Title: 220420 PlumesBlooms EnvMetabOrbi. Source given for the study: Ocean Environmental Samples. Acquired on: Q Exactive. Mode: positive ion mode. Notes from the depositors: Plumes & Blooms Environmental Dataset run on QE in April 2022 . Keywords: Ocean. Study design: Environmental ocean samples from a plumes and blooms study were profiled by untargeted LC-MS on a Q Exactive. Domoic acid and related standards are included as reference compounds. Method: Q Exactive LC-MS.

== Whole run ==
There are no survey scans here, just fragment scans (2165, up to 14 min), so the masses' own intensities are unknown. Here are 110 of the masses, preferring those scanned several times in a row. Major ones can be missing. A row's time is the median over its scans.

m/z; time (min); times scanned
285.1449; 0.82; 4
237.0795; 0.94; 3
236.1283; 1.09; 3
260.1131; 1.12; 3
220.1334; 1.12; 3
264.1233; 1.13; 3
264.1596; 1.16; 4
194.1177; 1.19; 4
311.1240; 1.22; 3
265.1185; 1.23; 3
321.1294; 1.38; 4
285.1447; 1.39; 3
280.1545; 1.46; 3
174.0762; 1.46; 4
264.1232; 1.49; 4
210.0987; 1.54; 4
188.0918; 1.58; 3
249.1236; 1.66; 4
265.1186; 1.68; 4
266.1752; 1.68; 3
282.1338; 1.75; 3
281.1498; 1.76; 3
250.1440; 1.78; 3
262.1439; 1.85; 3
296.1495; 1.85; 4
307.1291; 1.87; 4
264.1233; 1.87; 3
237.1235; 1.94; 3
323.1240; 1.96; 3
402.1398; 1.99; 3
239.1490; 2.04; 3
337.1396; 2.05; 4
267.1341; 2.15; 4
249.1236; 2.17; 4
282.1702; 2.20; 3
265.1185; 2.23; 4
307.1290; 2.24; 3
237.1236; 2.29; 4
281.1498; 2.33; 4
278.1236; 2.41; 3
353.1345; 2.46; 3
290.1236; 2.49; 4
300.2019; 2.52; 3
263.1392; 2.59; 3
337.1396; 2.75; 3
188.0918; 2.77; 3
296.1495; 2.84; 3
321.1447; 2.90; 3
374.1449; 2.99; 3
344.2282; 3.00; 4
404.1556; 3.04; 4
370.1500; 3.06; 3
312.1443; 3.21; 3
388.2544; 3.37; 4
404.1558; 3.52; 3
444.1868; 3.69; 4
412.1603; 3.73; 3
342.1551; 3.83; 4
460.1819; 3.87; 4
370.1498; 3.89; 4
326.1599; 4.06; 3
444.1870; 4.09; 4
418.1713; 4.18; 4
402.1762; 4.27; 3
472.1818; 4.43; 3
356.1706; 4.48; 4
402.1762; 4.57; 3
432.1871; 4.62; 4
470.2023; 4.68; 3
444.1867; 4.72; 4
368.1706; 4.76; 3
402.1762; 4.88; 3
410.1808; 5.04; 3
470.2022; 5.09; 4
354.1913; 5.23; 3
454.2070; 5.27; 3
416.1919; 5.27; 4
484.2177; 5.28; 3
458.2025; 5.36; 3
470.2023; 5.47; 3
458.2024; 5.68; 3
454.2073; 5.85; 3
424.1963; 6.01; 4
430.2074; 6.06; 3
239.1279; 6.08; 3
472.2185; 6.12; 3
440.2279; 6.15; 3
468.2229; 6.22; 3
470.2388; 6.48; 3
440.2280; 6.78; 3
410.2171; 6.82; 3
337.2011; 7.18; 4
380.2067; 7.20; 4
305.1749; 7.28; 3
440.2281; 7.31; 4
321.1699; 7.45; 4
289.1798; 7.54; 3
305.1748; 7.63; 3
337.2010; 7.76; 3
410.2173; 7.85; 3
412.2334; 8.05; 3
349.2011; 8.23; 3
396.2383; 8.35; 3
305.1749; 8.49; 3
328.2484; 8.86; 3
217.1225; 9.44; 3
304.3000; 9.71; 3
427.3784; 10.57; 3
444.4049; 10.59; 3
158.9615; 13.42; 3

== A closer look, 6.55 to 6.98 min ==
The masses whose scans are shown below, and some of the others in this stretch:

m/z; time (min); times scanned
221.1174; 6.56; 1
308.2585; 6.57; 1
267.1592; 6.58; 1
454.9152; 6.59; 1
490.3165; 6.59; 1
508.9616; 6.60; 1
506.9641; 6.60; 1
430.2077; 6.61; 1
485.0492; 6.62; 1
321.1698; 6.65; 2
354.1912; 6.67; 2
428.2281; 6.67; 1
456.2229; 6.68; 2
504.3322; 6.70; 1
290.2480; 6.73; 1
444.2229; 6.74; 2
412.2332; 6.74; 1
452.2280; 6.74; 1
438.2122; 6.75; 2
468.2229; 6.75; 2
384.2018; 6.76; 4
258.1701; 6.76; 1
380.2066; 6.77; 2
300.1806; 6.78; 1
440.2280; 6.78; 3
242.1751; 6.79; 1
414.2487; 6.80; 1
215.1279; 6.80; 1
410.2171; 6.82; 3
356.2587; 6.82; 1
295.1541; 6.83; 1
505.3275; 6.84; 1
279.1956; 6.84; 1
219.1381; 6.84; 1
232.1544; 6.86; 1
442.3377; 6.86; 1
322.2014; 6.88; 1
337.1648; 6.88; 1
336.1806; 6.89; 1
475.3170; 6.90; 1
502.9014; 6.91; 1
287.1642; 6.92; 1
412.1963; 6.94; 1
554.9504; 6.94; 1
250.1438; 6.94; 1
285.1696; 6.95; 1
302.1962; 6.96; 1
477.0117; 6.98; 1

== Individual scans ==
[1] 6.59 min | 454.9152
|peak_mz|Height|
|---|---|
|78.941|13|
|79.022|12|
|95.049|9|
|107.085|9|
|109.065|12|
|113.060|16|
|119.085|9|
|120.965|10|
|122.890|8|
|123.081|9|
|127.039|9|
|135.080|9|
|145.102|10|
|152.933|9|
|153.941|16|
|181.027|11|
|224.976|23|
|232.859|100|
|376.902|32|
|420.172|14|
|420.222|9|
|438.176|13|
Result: Reads as inorganic or metal-containing ion. This scan alone may not settle the call.

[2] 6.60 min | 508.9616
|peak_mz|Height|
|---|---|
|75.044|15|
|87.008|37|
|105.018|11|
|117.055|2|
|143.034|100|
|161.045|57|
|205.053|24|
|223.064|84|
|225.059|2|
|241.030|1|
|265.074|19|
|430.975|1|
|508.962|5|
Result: Fragments with one fitting formula: 161.045 C6H9O5+, 143.034 C6H7O4+, 105.018 C3H5O4+, 87.008 C3H3O3+, 75.044 C3H7O2+. No confident formula. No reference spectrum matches.

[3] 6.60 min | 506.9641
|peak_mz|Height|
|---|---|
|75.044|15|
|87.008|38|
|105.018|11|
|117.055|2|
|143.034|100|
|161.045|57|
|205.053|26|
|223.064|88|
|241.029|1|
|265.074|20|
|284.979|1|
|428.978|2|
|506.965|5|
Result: Fragments with one fitting formula: 161.045 C6H9O5+, 143.034 C6H7O4+, 105.018 C3H5O4+, 87.008 C3H3O3+, 75.044 C3H7O2+. No confident formula. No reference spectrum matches.

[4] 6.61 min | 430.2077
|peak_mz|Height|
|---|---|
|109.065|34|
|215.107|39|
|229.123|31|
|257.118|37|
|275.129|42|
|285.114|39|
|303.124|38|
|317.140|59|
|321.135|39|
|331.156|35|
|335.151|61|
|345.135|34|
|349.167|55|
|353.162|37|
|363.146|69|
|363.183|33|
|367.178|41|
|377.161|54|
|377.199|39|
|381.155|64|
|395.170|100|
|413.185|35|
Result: C20H32NO9+; most likely C20H28O9 as [M+NH4]+. No structure assigned.

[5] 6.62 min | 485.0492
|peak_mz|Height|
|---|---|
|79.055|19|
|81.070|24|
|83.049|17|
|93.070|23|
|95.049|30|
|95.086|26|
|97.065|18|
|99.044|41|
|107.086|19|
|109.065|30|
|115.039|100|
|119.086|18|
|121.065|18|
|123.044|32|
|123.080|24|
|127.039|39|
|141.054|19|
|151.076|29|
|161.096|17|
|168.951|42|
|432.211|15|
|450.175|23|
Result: Fragments with one fitting formula: 151.076 C9H11O2+, 141.054 C7H9O3+, 127.039 C6H7O3+, 123.080 C8H11O+, 123.044 C7H7O2+, 121.065 C8H9O+, 119.086 C9H11+, 115.039 C5H7O3+, 109.065 C7H9O+, 107.086 C8H11+, 99.044 C5H7O2+, 97.065 C6H9O+, 95.086 C7H11+, 95.049 C6H7O+, 93.070 C7H9+, 83.049 C5H7O+, 81.070 C6H9+, 79.055 C6H7+. No confident formula. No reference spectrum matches.

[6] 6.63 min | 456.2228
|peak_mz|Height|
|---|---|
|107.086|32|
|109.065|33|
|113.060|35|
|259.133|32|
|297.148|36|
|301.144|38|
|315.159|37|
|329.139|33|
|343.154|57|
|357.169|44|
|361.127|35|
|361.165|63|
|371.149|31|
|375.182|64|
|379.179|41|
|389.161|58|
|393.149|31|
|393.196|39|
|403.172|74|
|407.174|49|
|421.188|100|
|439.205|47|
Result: C22H34NO9+; most likely C22H30O9 as [M+NH4]+. No structure assigned.
Peaks: 107.086: C8H11+; 109.065: C7H9O+; 113.060: C6H9O2+; 259.133: C16H19O3+ (C6H15NO6 lost); 297.148: C19H21O3+; 315.159: C19H23O4+; 329.139: C19H21O5+; 343.154: C20H23O5+; 357.169: C21H25O5+; 361.165: C20H25O6+; 371.149: C21H23O6+; 375.182: C21H27O6+

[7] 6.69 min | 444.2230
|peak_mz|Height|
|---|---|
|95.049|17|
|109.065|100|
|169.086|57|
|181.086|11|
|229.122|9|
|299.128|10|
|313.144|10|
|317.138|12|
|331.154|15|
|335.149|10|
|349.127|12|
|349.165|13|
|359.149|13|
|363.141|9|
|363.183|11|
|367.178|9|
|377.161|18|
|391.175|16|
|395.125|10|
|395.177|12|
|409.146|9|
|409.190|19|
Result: C21H34NO9+; most likely C21H30O9 as [M+NH4]+. No structure assigned.
Peaks: 95.049: C6H7O+; 109.065: C7H9O+; 169.086: C9H13O3+; 181.086: C10H13O3+; 229.122: C15H17O2+; 299.128: C18H19O4+; 313.144: C19H21O4+; 317.138: C18H21O5+; 331.154: C19H23O5+; 335.149: C18H23O6+; 349.165: C19H25O6+; 359.149: C20H23O6+; 377.161: C20H25O7+; 391.175: C21H27O7+ (2 H2O + NH3 lost)

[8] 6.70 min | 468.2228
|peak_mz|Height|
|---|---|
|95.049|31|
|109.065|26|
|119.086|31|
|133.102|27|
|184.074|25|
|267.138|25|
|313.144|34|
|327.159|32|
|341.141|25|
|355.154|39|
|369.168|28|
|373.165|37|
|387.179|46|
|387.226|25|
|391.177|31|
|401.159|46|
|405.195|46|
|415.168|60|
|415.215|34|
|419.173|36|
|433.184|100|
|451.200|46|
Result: C23H34NO9+; most likely C23H30O9 as [M+NH4]+. No structure assigned.
Peaks: 95.049: C6H7O+; 109.065: C7H9O+; 119.086: C9H11+; 133.102: C10H13+; 327.159: C20H23O4+; 355.154: C21H23O5+; 373.165: C21H25O6+; 401.159: C22H25O7+

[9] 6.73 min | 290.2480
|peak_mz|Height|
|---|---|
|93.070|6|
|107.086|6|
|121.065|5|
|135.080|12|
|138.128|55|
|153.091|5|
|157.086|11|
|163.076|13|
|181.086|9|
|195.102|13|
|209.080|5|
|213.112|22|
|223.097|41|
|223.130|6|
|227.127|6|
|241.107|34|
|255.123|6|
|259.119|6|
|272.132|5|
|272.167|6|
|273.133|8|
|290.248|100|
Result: Tentative composition C19H32NO+. This spectrum alone may not be enough to confirm it.

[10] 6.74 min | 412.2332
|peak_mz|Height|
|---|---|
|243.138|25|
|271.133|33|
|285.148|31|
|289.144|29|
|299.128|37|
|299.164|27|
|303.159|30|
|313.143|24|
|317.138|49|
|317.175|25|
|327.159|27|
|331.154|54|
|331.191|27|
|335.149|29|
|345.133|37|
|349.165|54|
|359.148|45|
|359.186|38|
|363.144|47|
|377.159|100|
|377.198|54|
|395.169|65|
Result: C21H34NO7+; most likely C21H30O7 as [M+NH4]+. No structure assigned.
Peaks: 285.148: C18H21O3+; 299.128: C18H19O4+; 299.164: C19H23O3+; 303.159: C18H23O4+; 313.143: C19H21O4+; 317.138: C18H21O5+; 317.175: C19H25O4+; 327.159: C20H23O4+; 331.154: C19H23O5+; 331.191: C20H27O4+; 335.149: C18H23O6+; 349.165: C19H25O6+; 359.186: C21H27O5+ (2 H2O + NH3 lost)

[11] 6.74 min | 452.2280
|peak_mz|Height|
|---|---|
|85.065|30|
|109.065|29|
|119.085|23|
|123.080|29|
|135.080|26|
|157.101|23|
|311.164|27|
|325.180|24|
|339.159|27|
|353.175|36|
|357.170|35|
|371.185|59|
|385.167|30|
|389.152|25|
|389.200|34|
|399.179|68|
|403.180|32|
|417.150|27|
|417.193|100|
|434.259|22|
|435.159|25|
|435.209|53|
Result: C23H34NO8+; most likely C23H30O8 as [M+NH4]+. No structure assigned.
Peaks: 85.065: C5H9O+; 109.065: C7H9O+; 119.085: C9H11+; 123.080: C8H11O+; 135.080: C9H11O+; 157.101: C12H13+; 311.164: C20H23O3+; 325.180: C21H25O3+; 339.159: C21H23O4+; 353.175: C22H25O4+; 357.170: C21H25O5+; 371.185: C22H27O5+

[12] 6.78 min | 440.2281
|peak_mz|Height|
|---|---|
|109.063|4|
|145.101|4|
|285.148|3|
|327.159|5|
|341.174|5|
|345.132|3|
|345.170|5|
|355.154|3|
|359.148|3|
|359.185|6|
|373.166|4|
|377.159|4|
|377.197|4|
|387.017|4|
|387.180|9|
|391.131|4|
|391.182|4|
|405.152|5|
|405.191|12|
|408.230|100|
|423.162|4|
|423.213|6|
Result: Composition C22H34NO8+; not identified further. This scan alone may not settle the call. Some main peaks are unassigned, so the spectrum may be mixed.

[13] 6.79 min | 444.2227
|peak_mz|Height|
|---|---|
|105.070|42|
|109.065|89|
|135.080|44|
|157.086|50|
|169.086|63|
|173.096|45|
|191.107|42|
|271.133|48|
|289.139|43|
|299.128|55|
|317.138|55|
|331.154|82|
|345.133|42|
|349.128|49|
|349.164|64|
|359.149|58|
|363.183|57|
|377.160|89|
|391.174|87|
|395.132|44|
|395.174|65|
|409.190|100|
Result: Tentative composition C21H34NO9+. This ion alone may not settle the call.
Peaks: 105.070: C8H9+; 109.065: C7H9O+; 135.080: C9H11O+; 157.086: C8H13O3+; 169.086: C9H13O3+; 173.096: C12H13O+; 191.107: C12H15O2+; 299.128: C18H19O4+; 317.138: C18H21O5+; 331.154: C19H23O5+; 345.133: C19H21O6+; 349.128: C18H21O7+; 349.164: C19H25O6+; 359.149: C20H23O6+; 377.160: C20H25O7+

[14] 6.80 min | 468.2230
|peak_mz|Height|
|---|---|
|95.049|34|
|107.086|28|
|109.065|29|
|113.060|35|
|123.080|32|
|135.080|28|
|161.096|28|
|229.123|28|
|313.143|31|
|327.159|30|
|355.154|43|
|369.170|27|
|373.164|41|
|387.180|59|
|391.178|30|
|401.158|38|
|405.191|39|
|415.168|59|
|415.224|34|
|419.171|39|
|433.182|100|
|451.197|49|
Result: Composition C23H34NO9+; not identified further.
Peaks: 95.049: C6H7O+; 107.086: C8H11+; 109.065: C7H9O+; 113.060: C6H9O2+; 123.080: C8H11O+; 135.080: C9H11O+; 161.096: C11H13O+; 229.123: C15H17O2+; 327.159: C20H23O4+; 355.154: C21H23O5+; 369.170: C22H25O5+; 387.180: C22H27O6+; 405.191: C22H29O7+ (CH5NO2 lost); 419.171: C22H27O8+; 451.197: C23H31O9+ (NH3 lost)

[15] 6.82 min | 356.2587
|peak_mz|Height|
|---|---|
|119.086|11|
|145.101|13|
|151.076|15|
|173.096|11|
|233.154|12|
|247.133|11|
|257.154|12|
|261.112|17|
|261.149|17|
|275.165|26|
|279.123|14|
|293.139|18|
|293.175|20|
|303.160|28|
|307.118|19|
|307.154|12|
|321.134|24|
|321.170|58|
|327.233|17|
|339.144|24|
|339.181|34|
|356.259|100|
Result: Tentative composition C23H34NO2+. This scan alone may not settle the call. Some main peaks are unassigned, so the spectrum may be mixed.

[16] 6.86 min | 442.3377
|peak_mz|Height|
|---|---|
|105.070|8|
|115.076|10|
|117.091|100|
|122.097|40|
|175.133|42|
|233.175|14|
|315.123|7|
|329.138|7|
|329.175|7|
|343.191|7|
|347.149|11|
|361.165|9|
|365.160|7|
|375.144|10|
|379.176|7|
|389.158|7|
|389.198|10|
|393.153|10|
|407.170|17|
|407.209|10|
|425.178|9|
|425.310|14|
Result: Composition C21H48NO8+; not identified further. Class: Organooxygen compounds. This scan alone may not settle the call.
Peaks: 105.070: C8H9+; 115.076: C6H11O2+; 117.091: C6H13O2+; 175.133: C9H19O3+; 233.175: C12H25O4+; 425.310: C21H45O8+ (NH3 lost)

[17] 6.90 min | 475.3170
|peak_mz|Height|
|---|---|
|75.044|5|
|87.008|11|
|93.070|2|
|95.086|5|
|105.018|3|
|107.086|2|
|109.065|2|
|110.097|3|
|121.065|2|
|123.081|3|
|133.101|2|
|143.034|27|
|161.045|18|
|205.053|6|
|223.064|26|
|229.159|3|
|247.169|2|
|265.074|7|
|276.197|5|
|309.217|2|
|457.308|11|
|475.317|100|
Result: Neutral losses: H2O to 457.308. Fragments with one fitting formula: 161.045 C6H9O5+, 143.034 C6H7O4+, 133.101 C10H13+, 123.081 C8H11O+, 121.065 C8H9O+, 110.097 C7H12N+, 109.065 C7H9O+, 107.086 C8H11+, 105.018 C3H5O4+, 95.086 C7H11+, 93.070 C7H9+, 87.008 C3H3O3+, 75.044 C3H7O2+. No confident formula. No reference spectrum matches.

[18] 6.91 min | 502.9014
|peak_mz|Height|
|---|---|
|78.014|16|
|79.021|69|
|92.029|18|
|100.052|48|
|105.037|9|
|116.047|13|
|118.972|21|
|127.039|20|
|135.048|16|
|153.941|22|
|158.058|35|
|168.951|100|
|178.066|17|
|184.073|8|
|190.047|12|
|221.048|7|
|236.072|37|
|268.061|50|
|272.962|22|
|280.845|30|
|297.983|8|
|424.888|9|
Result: Fragments with one fitting formula: 127.039 C6H7O3+. No confident formula. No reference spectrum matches.

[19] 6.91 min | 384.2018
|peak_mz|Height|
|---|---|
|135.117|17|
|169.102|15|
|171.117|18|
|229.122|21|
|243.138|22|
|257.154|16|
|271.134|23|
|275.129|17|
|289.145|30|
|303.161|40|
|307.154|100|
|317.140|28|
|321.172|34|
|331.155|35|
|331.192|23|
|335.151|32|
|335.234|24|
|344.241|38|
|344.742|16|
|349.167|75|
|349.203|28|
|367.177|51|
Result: C19H30NO7+; most likely C19H26O7 as [M+NH4]+. No structure assigned.

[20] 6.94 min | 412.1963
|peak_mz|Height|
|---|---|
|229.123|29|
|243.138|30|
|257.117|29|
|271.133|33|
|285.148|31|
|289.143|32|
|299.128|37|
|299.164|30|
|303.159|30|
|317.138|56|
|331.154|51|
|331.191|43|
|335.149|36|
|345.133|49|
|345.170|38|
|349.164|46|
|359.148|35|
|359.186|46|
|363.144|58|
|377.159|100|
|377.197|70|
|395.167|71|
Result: C20H30NO8+; most likely C20H26O8 as [M+NH4]+. No structure assigned.
Peaks: 229.123: C15H17O2+ (C5H13NO6 lost); 243.138: C16H19O2+ (C4H11NO6 lost); 271.133: C17H19O3+; 285.148: C18H21O3+; 289.143: C17H21O4+ (C3H9NO4 lost); 299.128: C18H19O4+; 299.164: C19H23O3+; 303.159: C18H23O4+ (C2H7NO4 lost); 317.138: C18H21O5+; 331.154: C19H23O5+; 335.149: C18H23O6+ (C2H7NO2 lost); 345.133: C19H21O6+; 349.164: C19H25O6+ (CH5NO2 lost); 363.144: C19H23O7+

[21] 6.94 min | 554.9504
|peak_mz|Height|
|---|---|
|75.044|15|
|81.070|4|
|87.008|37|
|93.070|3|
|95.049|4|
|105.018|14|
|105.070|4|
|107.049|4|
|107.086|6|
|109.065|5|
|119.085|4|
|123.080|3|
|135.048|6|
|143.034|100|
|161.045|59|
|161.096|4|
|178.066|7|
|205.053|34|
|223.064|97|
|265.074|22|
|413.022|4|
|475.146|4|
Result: Fragments with one fitting formula: 161.045 C6H9O5+, 143.034 C6H7O4+, 109.065 C7H9O+, 107.086 C8H11+, 105.018 C3H5O4+, 87.008 C3H3O3+, 75.044 C3H7O2+. No confident formula. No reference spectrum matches.

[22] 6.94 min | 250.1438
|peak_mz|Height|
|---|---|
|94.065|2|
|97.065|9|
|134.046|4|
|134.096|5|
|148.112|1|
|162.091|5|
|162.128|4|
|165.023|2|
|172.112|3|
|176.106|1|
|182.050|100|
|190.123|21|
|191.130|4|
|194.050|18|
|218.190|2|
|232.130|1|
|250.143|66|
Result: Composition C14H20NO3+; not identified further.

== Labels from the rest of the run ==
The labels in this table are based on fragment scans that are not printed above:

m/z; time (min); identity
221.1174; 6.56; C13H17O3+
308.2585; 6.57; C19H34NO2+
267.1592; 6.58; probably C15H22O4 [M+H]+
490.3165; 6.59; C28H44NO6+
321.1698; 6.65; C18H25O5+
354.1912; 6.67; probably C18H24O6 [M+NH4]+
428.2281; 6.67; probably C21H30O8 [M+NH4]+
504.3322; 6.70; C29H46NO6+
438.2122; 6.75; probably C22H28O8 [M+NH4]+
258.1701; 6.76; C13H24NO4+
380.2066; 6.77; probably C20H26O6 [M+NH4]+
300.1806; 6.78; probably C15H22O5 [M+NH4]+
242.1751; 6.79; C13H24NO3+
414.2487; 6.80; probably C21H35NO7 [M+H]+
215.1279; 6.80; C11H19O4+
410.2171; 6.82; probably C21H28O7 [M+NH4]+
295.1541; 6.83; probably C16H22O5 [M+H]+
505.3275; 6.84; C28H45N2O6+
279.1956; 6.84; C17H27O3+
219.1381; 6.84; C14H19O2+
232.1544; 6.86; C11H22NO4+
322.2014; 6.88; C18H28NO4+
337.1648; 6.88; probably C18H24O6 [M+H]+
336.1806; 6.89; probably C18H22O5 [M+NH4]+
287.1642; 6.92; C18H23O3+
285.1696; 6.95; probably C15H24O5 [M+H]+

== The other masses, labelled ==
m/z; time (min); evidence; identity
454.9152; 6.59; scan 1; probably an inorganic or metal-containing ion
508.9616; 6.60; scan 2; no label
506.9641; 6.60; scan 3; no label
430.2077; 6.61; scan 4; probably C20H28O9 [M+NH4]+
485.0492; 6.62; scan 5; no label
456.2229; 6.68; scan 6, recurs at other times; probably C22H30O9 [M+NH4]+ (perhaps background, or a peak's tail)
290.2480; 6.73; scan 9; tentatively C19H32NO+
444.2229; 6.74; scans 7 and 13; probably C21H30O9 [M+NH4]+
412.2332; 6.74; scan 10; probably C21H30O7 [M+NH4]+
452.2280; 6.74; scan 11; probably C23H30O8 [M+NH4]+
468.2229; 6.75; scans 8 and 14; probably C23H30O9 [M+NH4]+
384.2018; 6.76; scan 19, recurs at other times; probably C19H26O7 [M+NH4]+ (perhaps background, or a peak's tail)
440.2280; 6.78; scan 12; probably C22H34NO8+ (the spectrum may be mixed)
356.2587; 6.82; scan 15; tentatively C23H34NO2+ (the spectrum may be mixed)
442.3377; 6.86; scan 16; probably C21H48NO8+
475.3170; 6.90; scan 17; no label
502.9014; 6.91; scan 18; no label
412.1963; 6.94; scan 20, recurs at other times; probably C20H26O8 [M+NH4]+ (perhaps background, or a peak's tail)
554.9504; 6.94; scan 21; no label
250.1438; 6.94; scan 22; probably C14H20NO3+
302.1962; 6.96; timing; probably [M+NH4]+ of the molecule that gives 285.1696 (C15H24O5)
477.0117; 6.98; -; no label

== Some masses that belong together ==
- At 6.95 min, 2 masses probably come from one molecule, C15H24O5: 285.1696 [M+H]+ and 302.1962 [M+NH4]+.